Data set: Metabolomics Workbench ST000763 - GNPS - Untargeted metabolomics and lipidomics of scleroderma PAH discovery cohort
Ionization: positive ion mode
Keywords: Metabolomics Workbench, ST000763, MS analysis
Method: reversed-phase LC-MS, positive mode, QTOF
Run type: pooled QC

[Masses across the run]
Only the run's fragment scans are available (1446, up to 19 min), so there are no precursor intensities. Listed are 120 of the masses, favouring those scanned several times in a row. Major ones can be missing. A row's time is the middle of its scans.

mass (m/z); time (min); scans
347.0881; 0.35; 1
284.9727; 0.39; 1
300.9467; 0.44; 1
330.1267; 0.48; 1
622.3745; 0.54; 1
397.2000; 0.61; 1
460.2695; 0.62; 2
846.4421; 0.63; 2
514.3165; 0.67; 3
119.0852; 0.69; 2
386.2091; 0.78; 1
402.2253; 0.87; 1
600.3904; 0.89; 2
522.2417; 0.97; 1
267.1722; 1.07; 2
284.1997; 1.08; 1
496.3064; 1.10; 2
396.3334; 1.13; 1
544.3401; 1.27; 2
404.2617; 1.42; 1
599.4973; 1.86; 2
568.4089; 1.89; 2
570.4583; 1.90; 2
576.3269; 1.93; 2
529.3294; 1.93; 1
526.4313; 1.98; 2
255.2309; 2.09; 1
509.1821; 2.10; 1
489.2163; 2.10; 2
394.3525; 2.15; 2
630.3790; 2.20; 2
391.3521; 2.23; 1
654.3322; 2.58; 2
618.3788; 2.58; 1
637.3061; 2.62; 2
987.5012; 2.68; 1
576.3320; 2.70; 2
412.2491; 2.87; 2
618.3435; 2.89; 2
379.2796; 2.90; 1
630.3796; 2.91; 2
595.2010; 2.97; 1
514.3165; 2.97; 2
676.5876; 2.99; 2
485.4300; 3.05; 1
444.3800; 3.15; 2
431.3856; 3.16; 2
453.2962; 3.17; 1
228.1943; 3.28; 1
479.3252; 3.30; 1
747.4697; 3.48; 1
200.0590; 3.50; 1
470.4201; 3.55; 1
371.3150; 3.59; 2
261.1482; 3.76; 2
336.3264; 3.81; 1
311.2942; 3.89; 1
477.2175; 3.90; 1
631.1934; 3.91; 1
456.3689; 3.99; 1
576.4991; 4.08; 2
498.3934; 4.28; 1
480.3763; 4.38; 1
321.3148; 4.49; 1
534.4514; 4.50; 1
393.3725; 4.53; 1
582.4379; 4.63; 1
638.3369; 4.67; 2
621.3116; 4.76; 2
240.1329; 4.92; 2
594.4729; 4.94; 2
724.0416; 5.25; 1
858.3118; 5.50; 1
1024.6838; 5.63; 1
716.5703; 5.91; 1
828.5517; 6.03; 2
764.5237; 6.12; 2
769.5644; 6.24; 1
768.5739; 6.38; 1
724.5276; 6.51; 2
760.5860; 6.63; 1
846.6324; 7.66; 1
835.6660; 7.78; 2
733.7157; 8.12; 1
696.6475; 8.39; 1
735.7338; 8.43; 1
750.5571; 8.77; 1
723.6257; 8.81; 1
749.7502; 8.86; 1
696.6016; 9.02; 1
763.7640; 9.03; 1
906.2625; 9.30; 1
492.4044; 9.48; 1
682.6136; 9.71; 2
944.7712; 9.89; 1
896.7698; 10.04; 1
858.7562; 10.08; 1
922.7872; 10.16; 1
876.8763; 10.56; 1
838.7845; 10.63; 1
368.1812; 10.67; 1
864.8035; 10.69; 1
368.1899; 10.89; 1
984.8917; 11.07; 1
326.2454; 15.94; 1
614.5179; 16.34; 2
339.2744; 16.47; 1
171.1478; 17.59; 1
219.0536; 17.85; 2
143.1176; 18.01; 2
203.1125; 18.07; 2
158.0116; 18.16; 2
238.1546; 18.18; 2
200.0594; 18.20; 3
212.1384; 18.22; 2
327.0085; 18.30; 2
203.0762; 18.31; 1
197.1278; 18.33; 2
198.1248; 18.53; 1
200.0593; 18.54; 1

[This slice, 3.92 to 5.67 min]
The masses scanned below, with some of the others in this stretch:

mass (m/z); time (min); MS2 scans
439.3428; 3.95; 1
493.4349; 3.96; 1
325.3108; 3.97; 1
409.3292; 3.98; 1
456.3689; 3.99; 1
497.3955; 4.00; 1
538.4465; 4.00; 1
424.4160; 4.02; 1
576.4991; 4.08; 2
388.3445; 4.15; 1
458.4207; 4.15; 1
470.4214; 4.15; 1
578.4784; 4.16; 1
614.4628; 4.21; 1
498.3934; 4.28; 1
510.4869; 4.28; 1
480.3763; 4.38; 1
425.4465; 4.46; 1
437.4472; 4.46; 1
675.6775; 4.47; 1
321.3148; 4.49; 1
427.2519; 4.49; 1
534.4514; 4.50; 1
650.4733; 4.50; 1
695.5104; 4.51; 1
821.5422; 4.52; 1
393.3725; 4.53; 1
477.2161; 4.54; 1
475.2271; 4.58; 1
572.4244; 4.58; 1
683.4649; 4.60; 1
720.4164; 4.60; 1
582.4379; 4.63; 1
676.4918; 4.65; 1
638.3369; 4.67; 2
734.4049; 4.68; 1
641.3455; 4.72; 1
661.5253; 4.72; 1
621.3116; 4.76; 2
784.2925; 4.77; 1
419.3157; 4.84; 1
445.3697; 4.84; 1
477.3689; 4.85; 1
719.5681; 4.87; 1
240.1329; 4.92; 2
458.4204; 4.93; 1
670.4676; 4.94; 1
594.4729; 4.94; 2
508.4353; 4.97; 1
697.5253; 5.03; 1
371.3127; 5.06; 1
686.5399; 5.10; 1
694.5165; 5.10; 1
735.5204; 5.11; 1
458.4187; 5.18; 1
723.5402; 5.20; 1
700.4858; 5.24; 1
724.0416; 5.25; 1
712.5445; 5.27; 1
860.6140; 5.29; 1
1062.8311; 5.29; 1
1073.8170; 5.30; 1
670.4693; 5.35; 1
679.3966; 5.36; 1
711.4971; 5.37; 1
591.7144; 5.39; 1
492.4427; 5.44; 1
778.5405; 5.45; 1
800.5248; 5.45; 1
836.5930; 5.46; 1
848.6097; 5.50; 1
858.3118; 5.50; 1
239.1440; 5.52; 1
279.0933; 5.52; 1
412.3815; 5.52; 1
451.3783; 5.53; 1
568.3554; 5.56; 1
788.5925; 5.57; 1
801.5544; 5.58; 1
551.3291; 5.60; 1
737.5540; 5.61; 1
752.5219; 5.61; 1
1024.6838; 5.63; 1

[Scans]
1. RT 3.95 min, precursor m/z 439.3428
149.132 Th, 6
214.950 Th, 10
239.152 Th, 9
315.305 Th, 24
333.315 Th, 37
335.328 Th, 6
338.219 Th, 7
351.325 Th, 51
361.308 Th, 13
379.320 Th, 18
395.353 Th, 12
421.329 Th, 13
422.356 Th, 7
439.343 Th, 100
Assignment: C26H47O5+; most likely C26H46O5 as [M+H]+. No structure assigned. This scan alone may not settle the call.
Fragment ions: 149.132: C11H17+ | 315.305: C23H39+ | 333.315: C23H41O+ | 351.325: C23H43O2+ | 379.320: C24H43O3+ | 395.353: C25H47O3+ | 439.343: C26H47O5+ precursor
Ranked candidates for C26H46O5 [M+H]+: CCCCCCCCCCCCCCCCCC=C1CC(CO)(COC(C)=O)OC1=O (0.37) | none of these (0.63)

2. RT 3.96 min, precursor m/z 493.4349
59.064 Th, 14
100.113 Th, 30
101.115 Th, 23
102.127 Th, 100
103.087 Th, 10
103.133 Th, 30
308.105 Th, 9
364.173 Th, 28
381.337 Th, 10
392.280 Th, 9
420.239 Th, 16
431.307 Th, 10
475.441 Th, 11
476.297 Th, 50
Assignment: Low-mass fragments fit 103.087 C4H11N2O+, 102.127 C6H16N+, 100.113 C6H14N+.

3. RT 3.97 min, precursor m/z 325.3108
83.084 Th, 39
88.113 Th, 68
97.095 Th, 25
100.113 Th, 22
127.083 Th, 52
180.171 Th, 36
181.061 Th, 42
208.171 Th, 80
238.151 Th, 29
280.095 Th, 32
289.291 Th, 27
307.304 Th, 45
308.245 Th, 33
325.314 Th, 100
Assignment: Ion formula probably C21H41O2+. This scan alone may not settle the call.

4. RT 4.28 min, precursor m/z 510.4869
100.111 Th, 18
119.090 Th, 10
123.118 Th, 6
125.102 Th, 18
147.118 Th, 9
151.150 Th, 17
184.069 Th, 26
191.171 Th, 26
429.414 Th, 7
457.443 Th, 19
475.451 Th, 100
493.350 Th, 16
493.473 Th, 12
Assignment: Ion formula probably C32H64NO3+.

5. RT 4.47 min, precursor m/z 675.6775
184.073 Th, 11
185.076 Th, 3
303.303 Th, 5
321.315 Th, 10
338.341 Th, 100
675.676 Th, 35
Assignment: The ion is C44H87N2O2+.
Fragment ions: 303.303: C22H39+ | 321.315: C22H41O+ | 338.341: C22H44NO+ | 675.676: C44H87N2O2+ precursor

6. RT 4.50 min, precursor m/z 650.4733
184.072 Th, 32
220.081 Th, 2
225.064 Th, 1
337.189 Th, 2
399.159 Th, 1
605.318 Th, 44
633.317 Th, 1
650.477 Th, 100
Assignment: Lipid: PC 26:0 (C34H68NO8P, [M+H]+).
Fragment ions: 184.072: C5H15NO4P+ | 650.477: C34H69NO8P+ precursor

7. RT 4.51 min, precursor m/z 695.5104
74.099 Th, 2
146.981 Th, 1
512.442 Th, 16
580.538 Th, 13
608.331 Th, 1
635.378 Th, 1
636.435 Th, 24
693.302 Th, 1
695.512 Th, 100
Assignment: Lipid SM 32:2;O2 (C37H73N2O6P, [M+Na]+); chains and positions are not fixed.
Fragment ions: 512.442: C32H59NNaO2+ | 636.435: C34H64NNaO6P+ | 695.512: C37H73N2NaO6P+ precursor

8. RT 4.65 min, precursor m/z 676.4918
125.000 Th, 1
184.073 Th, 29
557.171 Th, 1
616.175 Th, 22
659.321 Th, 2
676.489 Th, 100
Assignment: phosphatidylcholine; PC 28:1; C36H70NO8P; [M+H]+.
Fragment ions: 184.073: C5H15NO4P+ | 676.489: C36H71NO8P+ precursor

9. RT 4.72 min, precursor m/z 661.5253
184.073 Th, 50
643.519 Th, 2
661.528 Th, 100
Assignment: C36H74N2O6P+; most likely C36H73N2O6P as [M+H]+. No structure assigned. Class: Sphingolipids.
Fragment ions: 184.073: C5H15NO4P+ | 661.528: C36H74N2O6P+ precursor

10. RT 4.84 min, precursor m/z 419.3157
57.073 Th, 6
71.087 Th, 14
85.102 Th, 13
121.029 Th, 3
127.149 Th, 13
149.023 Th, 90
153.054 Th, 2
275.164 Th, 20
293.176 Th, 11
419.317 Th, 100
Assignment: The ion is C26H43O4+.
Fragment ions: 85.102: C6H13+ | 149.023: C8H5O3+ | 275.164: C17H23O3+ | 419.317: C26H43O4+ precursor

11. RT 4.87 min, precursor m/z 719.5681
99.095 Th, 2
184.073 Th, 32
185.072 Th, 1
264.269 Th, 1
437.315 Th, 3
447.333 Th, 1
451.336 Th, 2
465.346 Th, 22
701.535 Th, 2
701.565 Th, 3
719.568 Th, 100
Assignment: C39H80N2O7P+; most likely C39H79N2O7P as [M+H]+. No structure assigned.
Fragment ions: 184.073: C5H15NO4P+ | 437.315: C21H46N2O5P+ | 465.346: C23H50N2O5P+ | 719.568: C39H80N2O7P+ precursor

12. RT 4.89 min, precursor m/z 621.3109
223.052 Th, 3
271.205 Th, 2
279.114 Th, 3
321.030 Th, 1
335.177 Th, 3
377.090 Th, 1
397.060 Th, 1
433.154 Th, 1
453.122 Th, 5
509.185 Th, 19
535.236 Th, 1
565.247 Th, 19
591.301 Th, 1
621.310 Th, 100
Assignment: C33H51O7P2+; most likely C33H50O7P2 as [M+H]+. No structure assigned.
Fragment ions: 223.052: C11H12O3P+ | 271.205: C19H27O+ | 279.114: C15H20O3P+ | 335.177: C19H28O3P+ | 377.090: C15H23O7P2+ | 397.060: C17H19O7P2+ | 433.154: C19H31O7P2+ | 453.122: C21H27O7P2+ | 509.185: C25H35O7P2+ | 535.236: C28H41O6P2+ | 565.247: C29H43O7P2+ | 591.301: C32H49O6P2+ | 621.310: C33H51O7P2+ precursor

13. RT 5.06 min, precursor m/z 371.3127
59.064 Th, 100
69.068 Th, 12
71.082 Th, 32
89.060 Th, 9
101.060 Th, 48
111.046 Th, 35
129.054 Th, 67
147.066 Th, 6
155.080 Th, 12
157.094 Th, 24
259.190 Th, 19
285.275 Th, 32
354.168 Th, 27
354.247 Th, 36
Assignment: Low-mass fragments fit 101.060 C5H9O2+, 89.060 C4H9O2+.

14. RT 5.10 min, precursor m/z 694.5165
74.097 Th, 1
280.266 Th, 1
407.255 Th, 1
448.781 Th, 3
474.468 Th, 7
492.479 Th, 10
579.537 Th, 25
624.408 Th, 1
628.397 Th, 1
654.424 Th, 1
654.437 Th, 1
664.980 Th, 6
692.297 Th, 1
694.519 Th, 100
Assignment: Tentative formulas, best first: C40H73NO6P+ 0.44.

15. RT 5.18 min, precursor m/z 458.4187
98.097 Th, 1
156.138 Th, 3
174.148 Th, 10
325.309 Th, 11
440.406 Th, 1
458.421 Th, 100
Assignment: Ion formula probably C27H56NO4+. This scan alone may not settle the call.
Fragment ions: 98.097: C6H12N+ | 156.138: C9H18NO+ | 174.148: C9H20NO2+ | 325.309: C21H41O2+ | 458.421: C27H56NO4+ precursor

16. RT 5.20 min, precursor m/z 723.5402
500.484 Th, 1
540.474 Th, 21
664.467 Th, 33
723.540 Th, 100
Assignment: A weak lead: SM 34:2;O2, C39H77N2O6P, [M+Na]+.
Fragment ions: 664.467: C36H68NNaO6P+ | 723.540: C39H77N2NaO6P+ precursor

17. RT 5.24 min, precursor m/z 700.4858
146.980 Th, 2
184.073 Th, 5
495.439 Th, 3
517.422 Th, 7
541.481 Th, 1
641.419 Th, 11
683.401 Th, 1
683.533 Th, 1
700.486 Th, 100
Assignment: A weak lead: PC 28:0, C36H72NO8P, [M+Na]+.
Fragment ions: 517.422: C31H58NaO4+ | 541.481: C33H65O5+ | 700.486: C36H72NNaO8P+ precursor

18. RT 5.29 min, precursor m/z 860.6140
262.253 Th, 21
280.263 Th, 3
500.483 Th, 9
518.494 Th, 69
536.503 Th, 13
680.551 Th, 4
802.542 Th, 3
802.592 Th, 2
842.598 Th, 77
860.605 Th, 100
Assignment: A weak lead: Hex2Cer 34:2;O2, C46H85NO13, [M+H]+.
Fragment ions: 262.253: C18H32N+ | 500.483: C34H62NO+ | 518.494: C34H64NO2+ | 536.503: C34H66NO3+ | 842.598: C46H84NO12+ | 860.605: C46H86NO13+ precursor

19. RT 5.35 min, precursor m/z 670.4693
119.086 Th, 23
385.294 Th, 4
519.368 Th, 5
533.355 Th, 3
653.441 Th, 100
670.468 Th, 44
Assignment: Ion formula probably C40H64NO7+.
Fragment ions: 119.086: C9H11+ | 519.368: C31H51O6+ | 653.441: C40H61O7+ | 670.468: C40H64NO7+ precursor

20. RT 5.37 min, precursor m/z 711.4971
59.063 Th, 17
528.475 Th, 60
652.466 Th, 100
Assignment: Ion formula probably C42H67N2O7+. This ion alone may not settle the call.
Fragment ions: 652.466: C41H64O6+•

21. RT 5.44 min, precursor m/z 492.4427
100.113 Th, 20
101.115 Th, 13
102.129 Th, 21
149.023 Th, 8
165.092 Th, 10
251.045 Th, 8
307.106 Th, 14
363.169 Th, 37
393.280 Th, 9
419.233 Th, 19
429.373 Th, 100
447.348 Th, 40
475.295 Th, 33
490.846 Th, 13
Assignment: Ion formula probably C31H58NO3+. This scan alone may not settle the call.

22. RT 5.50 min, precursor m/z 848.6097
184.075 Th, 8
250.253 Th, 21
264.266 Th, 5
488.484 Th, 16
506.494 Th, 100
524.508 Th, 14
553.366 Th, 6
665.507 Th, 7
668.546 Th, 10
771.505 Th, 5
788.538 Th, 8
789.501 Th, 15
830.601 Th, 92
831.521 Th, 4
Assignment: C45H86NO13+; most likely C45H85NO13 as [M+H]+. No structure assigned.
Fragment ions: 184.075: C12H10NO+ | 250.253: C17H32N+ | 488.484: C33H62NO+ | 506.494: C33H64NO2+ | 668.546: C39H74NO7+ | 830.601: C45H84NO12+

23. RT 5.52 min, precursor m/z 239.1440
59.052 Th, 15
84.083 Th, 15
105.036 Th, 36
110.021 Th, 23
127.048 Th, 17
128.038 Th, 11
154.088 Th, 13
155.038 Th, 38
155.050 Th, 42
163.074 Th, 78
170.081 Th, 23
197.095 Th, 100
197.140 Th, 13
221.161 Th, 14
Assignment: Unknown.

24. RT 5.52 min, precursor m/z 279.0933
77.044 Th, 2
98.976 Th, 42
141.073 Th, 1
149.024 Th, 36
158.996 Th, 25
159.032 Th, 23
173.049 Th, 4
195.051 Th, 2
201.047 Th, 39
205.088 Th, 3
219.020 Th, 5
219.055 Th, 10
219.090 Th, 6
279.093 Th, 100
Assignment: The ion is C18H16OP+.

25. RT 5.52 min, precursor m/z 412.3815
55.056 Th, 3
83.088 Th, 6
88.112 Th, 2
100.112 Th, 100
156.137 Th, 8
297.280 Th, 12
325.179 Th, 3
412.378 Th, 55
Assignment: The ion is C25H50NO3+.
Fragment ions: 100.112: C6H14N+ | 297.280: C19H37O2+ | 412.378: C25H50NO3+ precursor

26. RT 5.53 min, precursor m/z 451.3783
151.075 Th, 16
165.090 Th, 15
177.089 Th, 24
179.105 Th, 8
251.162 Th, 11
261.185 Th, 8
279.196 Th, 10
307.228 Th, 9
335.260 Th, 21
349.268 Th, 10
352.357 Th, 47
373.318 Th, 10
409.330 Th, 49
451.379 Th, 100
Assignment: Ion formula probably C28H51O4+.

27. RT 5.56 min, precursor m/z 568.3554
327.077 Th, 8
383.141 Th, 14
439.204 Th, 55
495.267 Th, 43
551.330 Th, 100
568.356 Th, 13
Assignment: C34H51NO4P+; most likely C34H47O4P as [M+NH4]+. No structure assigned.
Fragment ions: 327.077: C18H16O4P+ | 383.141: C22H24O4P+ | 439.204: C26H32O4P+ | 495.267: C30H40O4P+ | 551.330: C34H48O4P+ | 568.356: C34H51NO4P+ precursor
Ranked candidates for C34H47O4P [M+NH4]+: bis(2,4-ditert-butylphenyl) phenyl phosphate, CC(C)(C)c1ccc(OP(=O)(Oc2ccccc2)Oc2ccc(C(C)(C)C)cc2C(C)(C)C)c(C(C)(C)C)c1 (0.22) | CC(C)(C)c1ccc(OP(=O)(Oc2ccc(C(C)(C)C)cc2)Oc2ccc(C(C)(C)C)cc2C(C)(C)C)cc1 (in silico) (0.12) | none of these (0.66)

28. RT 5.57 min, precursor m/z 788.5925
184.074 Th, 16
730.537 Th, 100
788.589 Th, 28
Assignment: Ion formula probably C42H83N3O8P+.
Fragment ions: 184.074: C5H15NO4P+ | 730.537: C40H77NO8P+ | 788.589: C42H83N3O8P+ precursor
Ranked candidates for C42H82N3O8P [M+H]+: CCCCCCCCCCCCCCCC(=O)OCC(COP(=O)([O-])OCC[N+](C)(C)C)OC(=O)CCCCCCCCCCCCC1(CCCC)N=N1 (0.14) | CCCCCCCCCCCCCCCCCC(=O)OCC(COP(=O)([O-])OCC[N+](C)(C)C)OC(=O)CCCCCCCCCCC1(CCCC)N=N1 (0.05) | CCCCCCCCCCCCCCCCCC(=O)OCC(COP(=O)([O-])OCC[N+](C)(C)C)OC(=O)CCCCC1(CCCCCCCCCC)N=N1 (0.03) | none of these (0.78)

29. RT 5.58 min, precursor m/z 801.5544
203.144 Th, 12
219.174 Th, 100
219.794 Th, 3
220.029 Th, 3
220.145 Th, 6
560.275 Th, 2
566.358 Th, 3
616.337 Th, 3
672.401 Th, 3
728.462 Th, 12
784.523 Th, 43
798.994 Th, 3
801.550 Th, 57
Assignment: Tentatively Irganox 3114, CC(C)(C)c1cc(Cn2c(=O)n(Cc3cc(C(C)(C)C)c(O)c(C(C)(C)C)c3)c(=O)n(Cc3cc(C(C)(C)C)c(O)c(C(C)(C)C)c3)c2=O)cc(C(C)(C)C)c1O (C48H69N3O6, [M+NH4]+).
Fragment ions: 203.144: C14H19O+ | 219.174: C15H23O+ | 220.145: C12H18N3O+ | 728.462: C44H62N3O6+ | 784.523: C48H70N3O6+ | 801.550: C48H73N4O6+ precursor
Ranked candidates for C48H69N3O6 [M+NH4]+: Irganox 3114, CC(C)(C)c1cc(Cn2c(=O)n(Cc3cc(C(C)(C)C)c(O)c(C(C)(C)C)c3)c(=O)n(Cc3cc(C(C)(C)C)c(O)c(C(C)(C)C)c3)c2=O)cc(C(C)(C)C)c1O (0.66) | none of these (0.34)

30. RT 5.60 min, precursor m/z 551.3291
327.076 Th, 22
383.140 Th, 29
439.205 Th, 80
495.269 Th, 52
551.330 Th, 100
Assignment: Elutes with scan 27, and the two masses fit one molecule, C34H47O4P, as [M+NH4]+ there and [M+H]+ here. Tentatively bis(2,4-ditert-butylphenyl) phenyl phosphate, CC(C)(C)c1ccc(OP(=O)(Oc2ccccc2)Oc2ccc(C(C)(C)C)cc2C(C)(C)C)c(C(C)(C)C)c1 (C34H47O4P, [M+H]+).
Fragment ions: 383.140: C22H24O4P+ | 439.205: C26H32O4P+ | 551.330: C34H48O4P+ precursor
Ranked candidates for C34H47O4P [M+H]+: bis(2,4-ditert-butylphenyl) phenyl phosphate, CC(C)(C)c1ccc(OP(=O)(Oc2ccccc2)Oc2ccc(C(C)(C)C)cc2C(C)(C)C)c(C(C)(C)C)c1 (0.55) | none of these (0.45)

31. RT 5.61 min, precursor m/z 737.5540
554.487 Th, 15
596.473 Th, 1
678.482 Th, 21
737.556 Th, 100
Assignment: Likely the lipid SM 35:2;O2 (C40H79N2O6P, [M+Na]+).
Fragment ions: 678.482: C37H70NNaO6P+ | 737.556: C40H79N2NaO6P+ precursor

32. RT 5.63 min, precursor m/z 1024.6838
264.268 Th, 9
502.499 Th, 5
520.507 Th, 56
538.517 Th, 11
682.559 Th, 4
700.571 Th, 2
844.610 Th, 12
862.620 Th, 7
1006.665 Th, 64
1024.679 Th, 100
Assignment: C52H98NO18+; most likely C52H97NO18 as [M+H]+. No structure assigned.
Fragment ions: 264.268: C18H34N+ | 502.499: C34H64NO+ | 682.559: C40H76NO7+ | 862.620: C46H88NO13+ | 1006.665: C52H96NO17+ | 1024.679: C52H98NO18+ precursor
Ranked candidates for C52H97NO18 [M+H]+: CCCCCCCCCCCCCC=CC(O)C(COC1OC(CO)C(OC2OC(CO)C(OC3OC(CO)C(O)C(O)C3O)C(O)C2O)C(O)C1O)NC(=O)CCCCCCCCCCCCCCC (0.27) | iGb3Cer d18:1/16:0, CCCCCCCCCCCCCC=CC(O)C(COC1OC(CO)C(OC2OC(CO)C(O)C(OC3OC(CO)C(O)C(O)C3O)C2O)C(O)C1O)NC(=O)CCCCCCCCCCCCCCC (0.07) | CCCCCCCCCCCCCC=CC(O)C(COC1OC(COC2OC(COC3OC(CO)C(O)C(O)C3O)C(O)C(O)C2O)C(O)C(O)C1O)NC(=O)CCCCCCCCCCCCCCC (0.04) | none of these (0.62)

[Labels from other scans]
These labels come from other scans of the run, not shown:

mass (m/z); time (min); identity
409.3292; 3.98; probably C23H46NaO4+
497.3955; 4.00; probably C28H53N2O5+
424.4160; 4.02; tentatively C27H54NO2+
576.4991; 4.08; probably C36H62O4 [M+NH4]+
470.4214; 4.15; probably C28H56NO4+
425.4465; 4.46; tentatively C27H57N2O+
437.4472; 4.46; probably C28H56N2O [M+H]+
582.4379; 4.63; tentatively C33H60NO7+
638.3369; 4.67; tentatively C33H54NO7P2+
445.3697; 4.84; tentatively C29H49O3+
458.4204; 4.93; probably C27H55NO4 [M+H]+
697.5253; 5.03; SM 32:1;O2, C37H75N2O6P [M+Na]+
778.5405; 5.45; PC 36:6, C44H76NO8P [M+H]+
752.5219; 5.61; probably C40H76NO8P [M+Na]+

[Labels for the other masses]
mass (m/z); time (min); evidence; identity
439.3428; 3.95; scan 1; probably C26H46O5 [M+H]+
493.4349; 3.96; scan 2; not assigned
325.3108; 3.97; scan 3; tentatively C21H41O2+
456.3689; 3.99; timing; probably [M+NH4]+ of the molecule that gives 439.3428 (C26H46O5)
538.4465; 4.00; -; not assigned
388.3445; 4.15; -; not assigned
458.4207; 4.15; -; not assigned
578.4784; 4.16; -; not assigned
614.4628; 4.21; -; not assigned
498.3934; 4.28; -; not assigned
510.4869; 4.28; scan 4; tentatively C32H64NO3+
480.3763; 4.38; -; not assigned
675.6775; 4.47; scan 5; C44H87N2O2+
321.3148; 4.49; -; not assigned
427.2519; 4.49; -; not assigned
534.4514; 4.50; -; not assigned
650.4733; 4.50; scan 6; PC 26:0, C34H68NO8P [M+H]+
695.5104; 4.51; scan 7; SM 32:2;O2, C37H73N2O6P [M+Na]+
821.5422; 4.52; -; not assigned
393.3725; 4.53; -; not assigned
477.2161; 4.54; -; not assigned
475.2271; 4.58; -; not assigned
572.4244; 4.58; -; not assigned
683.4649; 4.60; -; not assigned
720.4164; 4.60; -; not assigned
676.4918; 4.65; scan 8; PC 28:1, C36H70NO8P [M+H]+
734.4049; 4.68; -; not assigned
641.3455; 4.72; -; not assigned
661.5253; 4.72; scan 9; probably C36H73N2O6P [M+H]+
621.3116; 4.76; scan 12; probably C33H50O7P2 [M+H]+
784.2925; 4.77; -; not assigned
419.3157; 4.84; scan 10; C26H43O4+
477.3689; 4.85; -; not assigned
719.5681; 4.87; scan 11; probably C39H79N2O7P [M+H]+
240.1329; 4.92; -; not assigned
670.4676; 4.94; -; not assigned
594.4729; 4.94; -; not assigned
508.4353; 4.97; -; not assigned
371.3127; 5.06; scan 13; not assigned
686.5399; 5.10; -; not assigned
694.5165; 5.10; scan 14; not assigned
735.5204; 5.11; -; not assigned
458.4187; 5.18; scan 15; tentatively C27H56NO4+
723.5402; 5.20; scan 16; tentatively SM 34:2;O2, C39H77N2O6P [M+Na]+
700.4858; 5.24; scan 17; tentatively PC 28:0, C36H72NO8P [M+Na]+
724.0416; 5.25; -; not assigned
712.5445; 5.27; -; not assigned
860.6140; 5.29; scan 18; tentatively Hex2Cer 34:2;O2, C46H85NO13 [M+H]+
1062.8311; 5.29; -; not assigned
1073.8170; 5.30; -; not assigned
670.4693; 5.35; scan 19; tentatively C40H64NO7+
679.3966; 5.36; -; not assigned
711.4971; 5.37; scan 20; tentatively C42H67N2O7+
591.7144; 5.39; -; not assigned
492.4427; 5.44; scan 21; tentatively C31H58NO3+
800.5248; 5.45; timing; probably [M+Na]+ of the molecule that gives 778.5405 (PC 36:6)
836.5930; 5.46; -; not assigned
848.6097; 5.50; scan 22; probably C45H85NO13 [M+H]+
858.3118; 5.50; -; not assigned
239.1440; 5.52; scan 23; not assigned
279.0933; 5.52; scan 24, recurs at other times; probably C18H16OP+ (perhaps background, or a peak's tail)
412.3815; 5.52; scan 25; C25H50NO3+
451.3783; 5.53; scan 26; tentatively C28H51O4+
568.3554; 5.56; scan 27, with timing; probably [M+NH4]+ of the molecule that gives 551.3291 (tentatively bis(2,4-ditert-butylphenyl) phenyl phosphate), usually a lab contaminant
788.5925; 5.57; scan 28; tentatively C42H83N3O8P+
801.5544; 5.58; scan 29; tentatively Irganox 3114, C48H69N3O6 [M+NH4]+, usually a lab contaminant
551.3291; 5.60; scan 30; tentatively bis(2,4-ditert-butylphenyl) phenyl phosphate, C34H47O4P [M+H]+, usually a lab contaminant
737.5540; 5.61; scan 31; likely SM 35:2;O2, C40H79N2O6P [M+Na]+
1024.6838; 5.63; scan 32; probably C52H97NO18 [M+H]+

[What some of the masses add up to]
- At 3.95 min, 2 masses probably come from one molecule, C26H46O5: 439.3428 [M+H]+ and 456.3689 [M+NH4]+.
- At 5.45 min, 2 masses probably come from one molecule, PC 36:6 (C44H76NO8P): 778.5405 [M+H]+ and 800.5248 [M+Na]+.
- At 5.60 min, 2 masses probably come from one molecule, tentatively bis(2,4-ditert-butylphenyl) phenyl phosphate (C34H47O4P), usually a lab contaminant: 551.3291 [M+H]+ and 568.3554 [M+NH4]+.